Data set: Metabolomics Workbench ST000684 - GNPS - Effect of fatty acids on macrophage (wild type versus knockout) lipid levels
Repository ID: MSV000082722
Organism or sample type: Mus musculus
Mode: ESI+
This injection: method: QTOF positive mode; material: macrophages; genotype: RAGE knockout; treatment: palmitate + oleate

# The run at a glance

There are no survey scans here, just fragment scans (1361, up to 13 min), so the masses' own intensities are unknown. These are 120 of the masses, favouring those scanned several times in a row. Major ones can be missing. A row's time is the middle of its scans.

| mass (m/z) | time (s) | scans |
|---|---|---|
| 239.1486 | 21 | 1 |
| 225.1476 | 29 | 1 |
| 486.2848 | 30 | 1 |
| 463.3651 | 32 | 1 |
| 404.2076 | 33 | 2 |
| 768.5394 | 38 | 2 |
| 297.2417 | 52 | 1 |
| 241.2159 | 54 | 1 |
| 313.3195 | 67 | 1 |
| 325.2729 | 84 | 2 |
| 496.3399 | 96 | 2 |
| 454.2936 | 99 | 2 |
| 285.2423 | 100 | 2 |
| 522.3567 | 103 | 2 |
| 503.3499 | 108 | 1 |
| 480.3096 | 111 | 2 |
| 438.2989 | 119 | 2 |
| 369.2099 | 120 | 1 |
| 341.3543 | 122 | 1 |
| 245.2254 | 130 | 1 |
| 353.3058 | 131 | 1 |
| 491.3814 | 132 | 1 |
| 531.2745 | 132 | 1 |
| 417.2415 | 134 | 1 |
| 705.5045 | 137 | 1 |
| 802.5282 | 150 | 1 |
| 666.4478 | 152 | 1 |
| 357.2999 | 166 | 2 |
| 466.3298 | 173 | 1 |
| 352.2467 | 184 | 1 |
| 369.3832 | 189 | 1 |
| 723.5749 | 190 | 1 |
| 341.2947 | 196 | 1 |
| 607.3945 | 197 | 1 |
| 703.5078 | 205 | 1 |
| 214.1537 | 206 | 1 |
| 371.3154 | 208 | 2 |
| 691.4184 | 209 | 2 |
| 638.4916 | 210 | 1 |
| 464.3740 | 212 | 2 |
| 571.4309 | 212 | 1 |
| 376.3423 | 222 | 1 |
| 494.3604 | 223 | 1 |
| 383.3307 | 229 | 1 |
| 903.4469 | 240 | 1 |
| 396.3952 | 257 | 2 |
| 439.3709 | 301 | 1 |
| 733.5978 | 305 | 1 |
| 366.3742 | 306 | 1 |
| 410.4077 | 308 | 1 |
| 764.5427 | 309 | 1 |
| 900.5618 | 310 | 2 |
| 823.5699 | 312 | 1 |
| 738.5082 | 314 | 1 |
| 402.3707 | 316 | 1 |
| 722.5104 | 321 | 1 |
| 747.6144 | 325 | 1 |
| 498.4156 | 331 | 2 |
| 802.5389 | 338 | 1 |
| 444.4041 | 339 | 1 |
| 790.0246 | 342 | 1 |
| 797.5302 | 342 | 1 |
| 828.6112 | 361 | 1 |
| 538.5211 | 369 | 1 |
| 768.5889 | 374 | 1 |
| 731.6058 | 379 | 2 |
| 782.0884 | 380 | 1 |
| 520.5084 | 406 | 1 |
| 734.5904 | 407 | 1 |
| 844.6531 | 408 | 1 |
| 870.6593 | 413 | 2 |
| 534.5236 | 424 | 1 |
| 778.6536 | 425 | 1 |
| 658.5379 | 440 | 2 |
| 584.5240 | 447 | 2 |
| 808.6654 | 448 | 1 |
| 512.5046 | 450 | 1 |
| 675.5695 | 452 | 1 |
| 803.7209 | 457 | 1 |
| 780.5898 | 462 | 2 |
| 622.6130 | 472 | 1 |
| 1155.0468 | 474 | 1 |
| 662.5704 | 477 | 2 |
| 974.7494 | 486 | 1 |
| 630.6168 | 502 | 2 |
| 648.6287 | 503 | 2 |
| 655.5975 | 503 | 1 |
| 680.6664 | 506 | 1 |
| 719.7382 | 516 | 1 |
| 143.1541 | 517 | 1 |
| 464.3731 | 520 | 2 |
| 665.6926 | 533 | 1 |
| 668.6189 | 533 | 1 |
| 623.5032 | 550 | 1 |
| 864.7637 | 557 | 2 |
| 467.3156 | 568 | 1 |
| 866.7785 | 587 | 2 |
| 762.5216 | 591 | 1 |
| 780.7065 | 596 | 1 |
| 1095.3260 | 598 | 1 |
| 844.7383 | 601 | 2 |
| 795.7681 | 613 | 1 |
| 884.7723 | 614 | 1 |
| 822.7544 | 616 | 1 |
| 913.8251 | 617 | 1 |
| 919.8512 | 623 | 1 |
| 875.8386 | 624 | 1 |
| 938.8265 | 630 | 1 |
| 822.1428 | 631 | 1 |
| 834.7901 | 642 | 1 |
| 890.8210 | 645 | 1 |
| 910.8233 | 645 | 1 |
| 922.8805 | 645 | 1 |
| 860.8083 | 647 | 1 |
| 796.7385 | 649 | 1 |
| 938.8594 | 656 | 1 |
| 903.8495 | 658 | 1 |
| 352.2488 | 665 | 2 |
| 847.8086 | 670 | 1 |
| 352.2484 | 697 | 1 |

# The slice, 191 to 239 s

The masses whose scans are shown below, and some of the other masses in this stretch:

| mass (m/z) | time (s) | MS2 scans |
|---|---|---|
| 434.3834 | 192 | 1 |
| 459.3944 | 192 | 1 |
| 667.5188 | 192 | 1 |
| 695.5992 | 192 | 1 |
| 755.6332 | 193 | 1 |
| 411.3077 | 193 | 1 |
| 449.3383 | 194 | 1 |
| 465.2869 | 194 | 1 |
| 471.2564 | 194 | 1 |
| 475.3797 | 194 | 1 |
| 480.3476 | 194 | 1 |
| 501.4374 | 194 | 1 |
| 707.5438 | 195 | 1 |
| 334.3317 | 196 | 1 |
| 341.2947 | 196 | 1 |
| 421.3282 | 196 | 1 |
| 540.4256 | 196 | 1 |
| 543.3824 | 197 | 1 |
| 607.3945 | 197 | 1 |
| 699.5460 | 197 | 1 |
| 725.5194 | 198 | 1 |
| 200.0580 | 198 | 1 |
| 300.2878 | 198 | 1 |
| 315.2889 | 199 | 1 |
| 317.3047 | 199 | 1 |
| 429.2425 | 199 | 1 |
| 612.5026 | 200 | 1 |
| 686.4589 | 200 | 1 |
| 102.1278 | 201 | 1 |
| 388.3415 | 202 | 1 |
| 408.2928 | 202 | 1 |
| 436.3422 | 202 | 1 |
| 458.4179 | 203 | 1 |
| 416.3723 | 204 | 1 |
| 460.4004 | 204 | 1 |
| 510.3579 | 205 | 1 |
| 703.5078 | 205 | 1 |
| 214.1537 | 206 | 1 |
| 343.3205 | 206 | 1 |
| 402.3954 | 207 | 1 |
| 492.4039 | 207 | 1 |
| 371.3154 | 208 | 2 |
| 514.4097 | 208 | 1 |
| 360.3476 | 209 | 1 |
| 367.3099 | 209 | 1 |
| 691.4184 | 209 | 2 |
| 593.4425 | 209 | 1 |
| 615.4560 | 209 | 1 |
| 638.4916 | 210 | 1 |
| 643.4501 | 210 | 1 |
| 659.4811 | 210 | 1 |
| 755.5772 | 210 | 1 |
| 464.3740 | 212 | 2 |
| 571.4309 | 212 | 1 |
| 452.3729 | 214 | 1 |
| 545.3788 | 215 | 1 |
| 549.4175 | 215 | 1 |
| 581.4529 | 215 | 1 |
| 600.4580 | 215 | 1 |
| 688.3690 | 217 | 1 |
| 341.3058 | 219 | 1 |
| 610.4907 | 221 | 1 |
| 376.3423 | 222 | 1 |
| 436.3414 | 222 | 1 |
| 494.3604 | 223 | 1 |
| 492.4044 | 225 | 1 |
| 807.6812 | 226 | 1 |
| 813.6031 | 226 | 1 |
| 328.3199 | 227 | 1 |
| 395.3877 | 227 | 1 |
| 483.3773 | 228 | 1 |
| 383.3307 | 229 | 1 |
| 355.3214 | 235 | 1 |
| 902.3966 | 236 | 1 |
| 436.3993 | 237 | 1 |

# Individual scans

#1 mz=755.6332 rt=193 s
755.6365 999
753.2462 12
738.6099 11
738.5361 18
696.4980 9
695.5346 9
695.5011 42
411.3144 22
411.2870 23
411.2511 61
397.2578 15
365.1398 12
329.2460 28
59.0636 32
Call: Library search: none. No confident formula. Neutral losses: NH3 to 738.6099.

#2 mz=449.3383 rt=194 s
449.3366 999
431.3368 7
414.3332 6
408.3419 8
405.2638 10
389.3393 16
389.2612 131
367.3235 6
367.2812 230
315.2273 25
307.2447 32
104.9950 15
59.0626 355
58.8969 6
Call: Ion formula probably C26H45N2O4+. Another ion of the same compound would help confirm this.

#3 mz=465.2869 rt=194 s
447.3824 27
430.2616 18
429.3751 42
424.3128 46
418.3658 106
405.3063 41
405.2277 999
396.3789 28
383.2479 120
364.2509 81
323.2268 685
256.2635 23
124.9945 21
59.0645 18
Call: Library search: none. Formula candidates: C25H42N2O4P+ 0.15.

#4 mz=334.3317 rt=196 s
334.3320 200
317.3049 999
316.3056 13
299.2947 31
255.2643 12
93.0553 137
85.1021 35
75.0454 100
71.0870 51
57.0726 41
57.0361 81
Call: A weak lead: MG O-16:0, C19H40O3, [M+NH4]+. Confidence 0.68.
Fragment ions:
- 93.0553 C3H9O3+
- 317.3049 C19H41O3+ (NH3 lost)
- 334.3320 precursor

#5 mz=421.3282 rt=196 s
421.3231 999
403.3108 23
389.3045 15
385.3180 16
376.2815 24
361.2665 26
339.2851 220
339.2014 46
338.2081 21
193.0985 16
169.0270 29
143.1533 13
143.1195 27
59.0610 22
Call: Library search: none. No confident formula. Small ions: 143.1533 C8H19N2+, 59.0610 C2H7N2+.

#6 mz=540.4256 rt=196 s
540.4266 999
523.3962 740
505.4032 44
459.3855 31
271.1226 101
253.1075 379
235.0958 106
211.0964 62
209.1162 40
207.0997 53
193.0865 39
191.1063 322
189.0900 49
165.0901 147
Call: Ion formula probably C31H58NO6+. Confidence 0.69.
Fragment ions:
- 165.0901 C10H13O2+
- 189.0900 C12H13O2+
- 191.1063 C12H15O2+
- 193.0865 C11H13O3+
- 209.1162 C12H17O3+
- 211.0964 C11H15O4+
- 235.0958 C13H15O4+
- 253.1075 C13H17O5+
- 459.3855 C30H51O3+
- 523.3962 C31H55O6+ (NH3 lost)
- 540.4266 precursor

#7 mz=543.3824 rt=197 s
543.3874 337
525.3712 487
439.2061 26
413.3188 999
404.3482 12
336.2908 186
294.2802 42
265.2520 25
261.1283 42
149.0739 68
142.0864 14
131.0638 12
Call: C29H55N2O5S+; most likely C29H54N2O5S as [M+H]+. No structure assigned. Confidence 0.95. Likely class: Fatty Acyls.
Structure candidates for C29H54N2O5S [M+H]+, most likely first:
- CCCCCCCCC=CCCCCCCCC(=O)SCCNC(=O)CCNC(=O)C(O)C(C)(C)CO (in silico), p=17%
- none of these, p=83%
Fragment ions:
- 149.0739 C5H13N2OS+
- 294.2802 C19H36NO+
- 336.2908 C21H38NO2+
- 525.3712 C29H53N2O4S+ (H2O lost)
- 543.3874 precursor

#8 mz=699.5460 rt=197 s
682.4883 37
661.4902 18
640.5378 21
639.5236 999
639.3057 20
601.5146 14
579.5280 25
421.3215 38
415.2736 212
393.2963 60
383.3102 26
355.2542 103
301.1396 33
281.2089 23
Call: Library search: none. Formula candidates: C39H76N2O6P+ 0.09. Neutral losses: C2H4O2 to 639.5236.

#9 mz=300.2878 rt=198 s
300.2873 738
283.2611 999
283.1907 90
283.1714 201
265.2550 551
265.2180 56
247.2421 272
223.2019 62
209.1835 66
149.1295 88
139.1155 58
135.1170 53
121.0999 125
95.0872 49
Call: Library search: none. No confident formula. Neutral losses: NH3 to 283.2611.

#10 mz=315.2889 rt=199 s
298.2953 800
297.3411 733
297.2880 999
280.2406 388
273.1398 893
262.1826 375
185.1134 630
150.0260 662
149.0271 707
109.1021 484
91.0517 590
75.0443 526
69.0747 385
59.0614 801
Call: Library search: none. No confident formula. Small ions: 109.1021 C8H13+, 75.0443 C3H7O2+, 59.0614 C2H7N2+.

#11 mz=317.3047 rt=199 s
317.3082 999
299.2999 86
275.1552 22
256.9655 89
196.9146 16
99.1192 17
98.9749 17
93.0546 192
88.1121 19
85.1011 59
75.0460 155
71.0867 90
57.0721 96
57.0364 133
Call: Appears at about the same time as scan 4, and together they fit one molecule, C19H40O3, as [M+NH4]+ there and [M+H]+ here. Going by this scan only: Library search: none. No confident formula. Small ions: 93.0546 C3H9O3+, 88.1121 C5H14N+, 85.1011 C6H13+.

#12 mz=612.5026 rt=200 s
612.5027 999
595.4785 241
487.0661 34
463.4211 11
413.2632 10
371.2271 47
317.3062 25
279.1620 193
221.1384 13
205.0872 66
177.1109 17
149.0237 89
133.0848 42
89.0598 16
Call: Ion formula probably C32H70NO9+. Confidence 0.59.
Structure candidates for C32H66O9 [M+NH4]+, most likely first:
- CCCCCCCCCCCCCCCCOCCOCCOCCOCCOCCOCCOCCOCCO, p=34%
- none of these, p=66%
Fragment ions:
- 149.0237 C8H5O3+
- 205.0872 C12H13O3+
- 317.3062 C19H41O3+
- 371.2271 C16H35O9+
- 595.4785 C32H67O9+ (NH3 lost)
- 612.5027 precursor

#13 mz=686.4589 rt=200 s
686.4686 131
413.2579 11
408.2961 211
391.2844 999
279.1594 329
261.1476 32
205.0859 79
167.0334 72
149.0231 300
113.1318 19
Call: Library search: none. Formula candidates: C40H64NO8+ 0.12.

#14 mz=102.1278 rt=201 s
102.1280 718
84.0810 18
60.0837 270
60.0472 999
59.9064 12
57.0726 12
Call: Ion formula probably C6H16N+.

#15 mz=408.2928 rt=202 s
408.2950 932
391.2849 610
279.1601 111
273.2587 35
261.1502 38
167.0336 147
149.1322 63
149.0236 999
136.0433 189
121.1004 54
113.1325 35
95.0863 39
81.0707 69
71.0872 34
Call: Ion formula probably C24H42NO2S+. This scan alone may not settle the call. Much of the strong signal is not assigned to this ion.

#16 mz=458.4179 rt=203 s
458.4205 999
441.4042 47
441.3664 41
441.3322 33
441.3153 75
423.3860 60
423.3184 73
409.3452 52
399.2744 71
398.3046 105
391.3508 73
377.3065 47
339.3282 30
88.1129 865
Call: Ion formula probably C27H56NO4+. This scan alone may not settle the call. Confidence 0.73.
Fragment ions:
- 88.1129 C5H14N+
- 423.3860 C27H51O3+ (H2O + NH3 lost)
- 458.4205 precursor

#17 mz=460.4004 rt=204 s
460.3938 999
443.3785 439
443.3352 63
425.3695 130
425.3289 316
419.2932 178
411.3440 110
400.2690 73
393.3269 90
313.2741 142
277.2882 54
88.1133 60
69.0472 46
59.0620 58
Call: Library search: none. No confident formula.

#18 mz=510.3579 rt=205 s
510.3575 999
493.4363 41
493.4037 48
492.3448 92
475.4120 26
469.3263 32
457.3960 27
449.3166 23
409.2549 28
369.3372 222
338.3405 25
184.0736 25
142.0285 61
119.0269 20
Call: Level 4: C25H53NO7P+.
Fragment ions:
- 184.0736 C5H15NO4P+
- 338.3405 C22H44NO+
- 369.3372 C23H45O3+
- 469.3263 C23H50O7P+ (C2H3N lost)
- 492.3448 C25H51NO6P+ (H2O lost)
- 510.3575 precursor

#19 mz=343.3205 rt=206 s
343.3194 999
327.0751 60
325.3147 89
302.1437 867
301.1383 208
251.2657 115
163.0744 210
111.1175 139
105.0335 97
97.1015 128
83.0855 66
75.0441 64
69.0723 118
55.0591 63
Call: Ion formula C21H43O3+; adduct and structure open.

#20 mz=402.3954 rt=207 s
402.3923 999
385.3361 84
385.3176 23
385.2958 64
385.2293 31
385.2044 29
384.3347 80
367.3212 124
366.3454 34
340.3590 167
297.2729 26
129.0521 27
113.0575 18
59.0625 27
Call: Ion formula probably C24H52NO3+.

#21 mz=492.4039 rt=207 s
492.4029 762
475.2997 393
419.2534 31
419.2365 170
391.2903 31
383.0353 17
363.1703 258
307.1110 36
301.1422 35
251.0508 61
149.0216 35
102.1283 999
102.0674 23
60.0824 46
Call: Ion formula probably C28H55NNaO4+. Another ion of the same compound would help confirm this. Confidence 0.75.
Fragment ions:
- 102.1283 C6H16N+
- 492.4029 precursor

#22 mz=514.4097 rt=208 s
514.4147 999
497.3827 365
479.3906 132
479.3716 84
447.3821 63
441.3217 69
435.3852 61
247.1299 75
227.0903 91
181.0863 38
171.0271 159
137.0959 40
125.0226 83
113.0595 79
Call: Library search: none. No confident formula. Neutral losses: NH3 to 497.3827, H2O + NH3 to 479.3716.

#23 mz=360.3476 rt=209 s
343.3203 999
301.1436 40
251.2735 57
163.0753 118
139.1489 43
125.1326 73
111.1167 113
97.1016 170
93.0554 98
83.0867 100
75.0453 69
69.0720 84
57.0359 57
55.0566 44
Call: A weak lead: MG O-18:1, C21H42O3, [M+NH4]+. Confidence 0.66.
Fragment ions:
- 93.0554 C3H9O3+
- 97.1016 C7H13+
- 111.1167 C8H15+
- 125.1326 C9H17+
- 139.1489 C10H19+
- 251.2735 C18H35+
- 343.3203 C21H43O3+ (NH3 lost)

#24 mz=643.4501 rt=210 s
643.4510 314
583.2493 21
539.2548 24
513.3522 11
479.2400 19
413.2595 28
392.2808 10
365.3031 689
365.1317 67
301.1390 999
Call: Ion formula probably C37H64NaO7+. Confidence 0.65.
Fragment ions:
- 301.1390 C16H22NaO4+
- 643.4510 precursor

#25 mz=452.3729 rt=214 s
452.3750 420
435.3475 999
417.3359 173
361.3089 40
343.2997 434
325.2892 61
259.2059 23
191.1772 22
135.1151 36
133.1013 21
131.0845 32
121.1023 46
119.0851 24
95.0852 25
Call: [M+NH4]+ of MG 24:4, C27H46O4. Confidence 0.91.
Fragment ions:
- 325.2892 C24H37+
- 343.2997 C24H39O+
- 417.3359 C27H45O3+ (H2O + NH3 lost)
- 435.3475 C27H47O4+ (NH3 lost)
- 452.3750 precursor

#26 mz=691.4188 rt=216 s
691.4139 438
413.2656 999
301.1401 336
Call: Ion formula probably C40H60NaO8+. This scan alone may not settle the call. Confidence 0.88.
Fragment ions:
- 301.1401 C16H22NaO4+
- 413.2656 C24H38NaO4+
- 691.4139 precursor

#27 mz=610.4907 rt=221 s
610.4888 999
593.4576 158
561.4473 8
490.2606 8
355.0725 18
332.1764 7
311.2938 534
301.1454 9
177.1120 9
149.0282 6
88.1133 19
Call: C32H68NO9+; most likely C32H64O9 as [M+NH4]+. No structure assigned. Confidence 0.98. Likely class: Fatty Acyls.
Structure candidates for C32H64O9 [M+NH4]+, most likely first:
- CCCCCCCCCCCCCCCCCC(=O)OCCOCCOCCOCCOCCOCCOCCO, p=45%
- none of these, p=55%
Fragment ions:
- 311.2938 C20H39O2+
- 610.4888 precursor

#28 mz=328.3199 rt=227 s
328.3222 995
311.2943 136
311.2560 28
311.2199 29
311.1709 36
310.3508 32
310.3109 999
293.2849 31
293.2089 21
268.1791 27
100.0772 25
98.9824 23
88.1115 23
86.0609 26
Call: Ion formula C20H42NO2+; adduct and structure open. Confidence 1.00.
Fragment ions:
- 310.3109 C20H40NO+ (H2O lost)
- 311.2943 C20H39O2+ (NH3 lost)
- 328.3222 precursor

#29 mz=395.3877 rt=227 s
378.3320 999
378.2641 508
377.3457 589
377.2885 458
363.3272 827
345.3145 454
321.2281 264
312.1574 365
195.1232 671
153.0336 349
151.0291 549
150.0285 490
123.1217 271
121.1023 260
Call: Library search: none. No confident formula.

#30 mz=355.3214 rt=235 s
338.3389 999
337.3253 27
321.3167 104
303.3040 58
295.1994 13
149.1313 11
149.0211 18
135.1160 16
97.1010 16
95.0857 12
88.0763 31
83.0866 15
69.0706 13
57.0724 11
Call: Ion formula probably C22H43O3+. Much of the strong signal is not assigned to this ion.

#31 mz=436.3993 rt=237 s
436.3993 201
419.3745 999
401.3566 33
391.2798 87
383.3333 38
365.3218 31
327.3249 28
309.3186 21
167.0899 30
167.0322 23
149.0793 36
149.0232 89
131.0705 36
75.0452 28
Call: C24H54NO5+; most likely C24H50O5 as [M+NH4]+. No structure assigned. Confidence 0.97. Likely class: Glycerolipids.
Structure candidates for C24H50O5 [M+NH4]+, most likely first:
- CC(C)CCCCCCCCCCCCCCCOCC(O)COCC(O)CO, p=27%
- 3-(2-hydroxy-3-octadecoxypropoxy)propane-1,2-diol, CCCCCCCCCCCCCCCCCCOCC(O)COCC(O)CO, p=26%
- CCCCCCC(C)CCCCCCCCCCOCC(O)COCC(O)CO, p=5%
- CC(C)CCCCCCCCCCCCCCCOC(CO)COCC(O)CO, p=4%
- 2-[2-[2-(2-hexadecoxyethoxy)ethoxy]ethoxy]ethanol, CCCCCCCCCCCCCCCCOCCOCCOCCOCCO, p=3%
- none of these, p=35%
Fragment ions:
- 419.3745 C24H51O5+ (NH3 lost)
- 436.3993 precursor

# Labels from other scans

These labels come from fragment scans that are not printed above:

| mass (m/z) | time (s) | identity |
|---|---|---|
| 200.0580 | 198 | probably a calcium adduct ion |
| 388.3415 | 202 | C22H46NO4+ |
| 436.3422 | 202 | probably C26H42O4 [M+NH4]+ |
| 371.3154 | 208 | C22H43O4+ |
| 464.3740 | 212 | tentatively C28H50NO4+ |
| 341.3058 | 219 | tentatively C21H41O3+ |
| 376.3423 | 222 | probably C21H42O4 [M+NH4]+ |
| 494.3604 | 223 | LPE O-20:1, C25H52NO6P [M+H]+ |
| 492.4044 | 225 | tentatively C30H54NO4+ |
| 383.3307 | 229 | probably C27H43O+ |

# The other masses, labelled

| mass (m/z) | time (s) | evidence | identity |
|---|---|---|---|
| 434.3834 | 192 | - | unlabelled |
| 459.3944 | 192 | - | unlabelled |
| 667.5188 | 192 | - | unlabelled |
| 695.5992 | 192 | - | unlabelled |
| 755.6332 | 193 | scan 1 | unlabelled |
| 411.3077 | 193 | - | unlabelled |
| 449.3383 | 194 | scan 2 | tentatively C26H45N2O4+ |
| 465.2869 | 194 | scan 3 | unlabelled |
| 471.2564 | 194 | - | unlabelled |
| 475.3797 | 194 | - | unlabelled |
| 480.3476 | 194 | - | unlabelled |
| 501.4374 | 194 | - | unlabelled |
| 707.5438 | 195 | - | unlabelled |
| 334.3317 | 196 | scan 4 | tentatively MG O-16:0, C19H40O3 [M+NH4]+ |
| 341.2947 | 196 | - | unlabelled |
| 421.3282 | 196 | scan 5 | unlabelled |
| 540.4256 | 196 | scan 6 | tentatively C31H58NO6+ |
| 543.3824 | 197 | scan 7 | probably C29H54N2O5S [M+H]+ |
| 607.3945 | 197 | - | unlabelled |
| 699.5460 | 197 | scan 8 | unlabelled |
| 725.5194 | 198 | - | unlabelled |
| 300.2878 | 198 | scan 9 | unlabelled |
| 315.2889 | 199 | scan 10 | unlabelled |
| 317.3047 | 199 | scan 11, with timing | probably [M+H]+ of the molecule that gives 334.3317 (tentatively MG O-16:0) |
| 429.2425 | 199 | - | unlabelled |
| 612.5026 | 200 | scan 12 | tentatively C32H70NO9+ |
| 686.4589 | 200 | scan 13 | unlabelled |
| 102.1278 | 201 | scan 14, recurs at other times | tentatively C6H16N+ (perhaps background, or a peak's tail) |
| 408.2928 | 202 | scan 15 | tentatively C24H42NO2S+ (the spectrum may be mixed) |
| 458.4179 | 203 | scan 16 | tentatively C27H56NO4+ |
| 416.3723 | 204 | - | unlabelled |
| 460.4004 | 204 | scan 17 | unlabelled |
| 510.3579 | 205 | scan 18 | C25H53NO7P+ |
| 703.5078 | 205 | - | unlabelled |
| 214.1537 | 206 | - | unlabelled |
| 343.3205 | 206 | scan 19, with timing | probably [M+H]+ of the molecule that gives 360.3476 (tentatively MG O-18:1) |
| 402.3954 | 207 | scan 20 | tentatively C24H52NO3+ |
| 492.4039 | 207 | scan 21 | tentatively C28H55NNaO4+ |
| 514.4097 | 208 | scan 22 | unlabelled |
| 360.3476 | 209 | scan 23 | tentatively MG O-18:1, C21H42O3 [M+NH4]+ |
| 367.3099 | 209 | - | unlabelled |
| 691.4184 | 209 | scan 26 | tentatively C40H60NaO8+ |
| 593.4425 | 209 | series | probably a PEG-type polymer or detergent, in a series 44.026 Da apart in neutral mass |
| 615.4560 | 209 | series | probably a PEG-type polymer or detergent, in a series 44.026 Da apart in neutral mass |
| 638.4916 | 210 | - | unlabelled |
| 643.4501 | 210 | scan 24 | tentatively C37H64NaO7+ |
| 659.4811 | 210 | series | probably a PEG-type polymer or detergent, in a series 44.026 Da apart in neutral mass |
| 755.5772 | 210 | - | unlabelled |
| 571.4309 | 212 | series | probably a PEG-type polymer or detergent, in a series 44.026 Da apart in neutral mass |
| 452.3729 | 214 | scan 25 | MG 24:4, C27H46O4 [M+NH4]+ |
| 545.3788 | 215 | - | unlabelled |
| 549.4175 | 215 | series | probably a PEG-type polymer or detergent, in a series 44.026 Da apart in neutral mass |
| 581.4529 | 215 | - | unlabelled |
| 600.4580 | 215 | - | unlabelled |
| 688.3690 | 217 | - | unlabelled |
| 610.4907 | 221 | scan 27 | probably C32H64O9 [M+NH4]+ |
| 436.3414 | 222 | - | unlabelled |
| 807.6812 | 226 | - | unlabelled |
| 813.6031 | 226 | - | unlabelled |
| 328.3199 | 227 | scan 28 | C20H42NO2+ |
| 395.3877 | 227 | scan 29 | unlabelled |
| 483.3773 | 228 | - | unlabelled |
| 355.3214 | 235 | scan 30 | tentatively C22H43O3+ (the spectrum may be mixed) |
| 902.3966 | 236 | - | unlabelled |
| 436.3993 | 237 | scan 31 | probably C24H50O5 [M+NH4]+ |

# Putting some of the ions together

- At 196 s, 2 masses probably come from one molecule, tentatively MG O-16:0 (C19H40O3): 334.3317 [M+NH4]+ and 317.3047 [M+H]+.
- At 209 s, 2 masses probably come from one molecule, tentatively MG O-18:1 (C21H42O3): 360.3476 [M+NH4]+ and 343.3205 [M+H]+.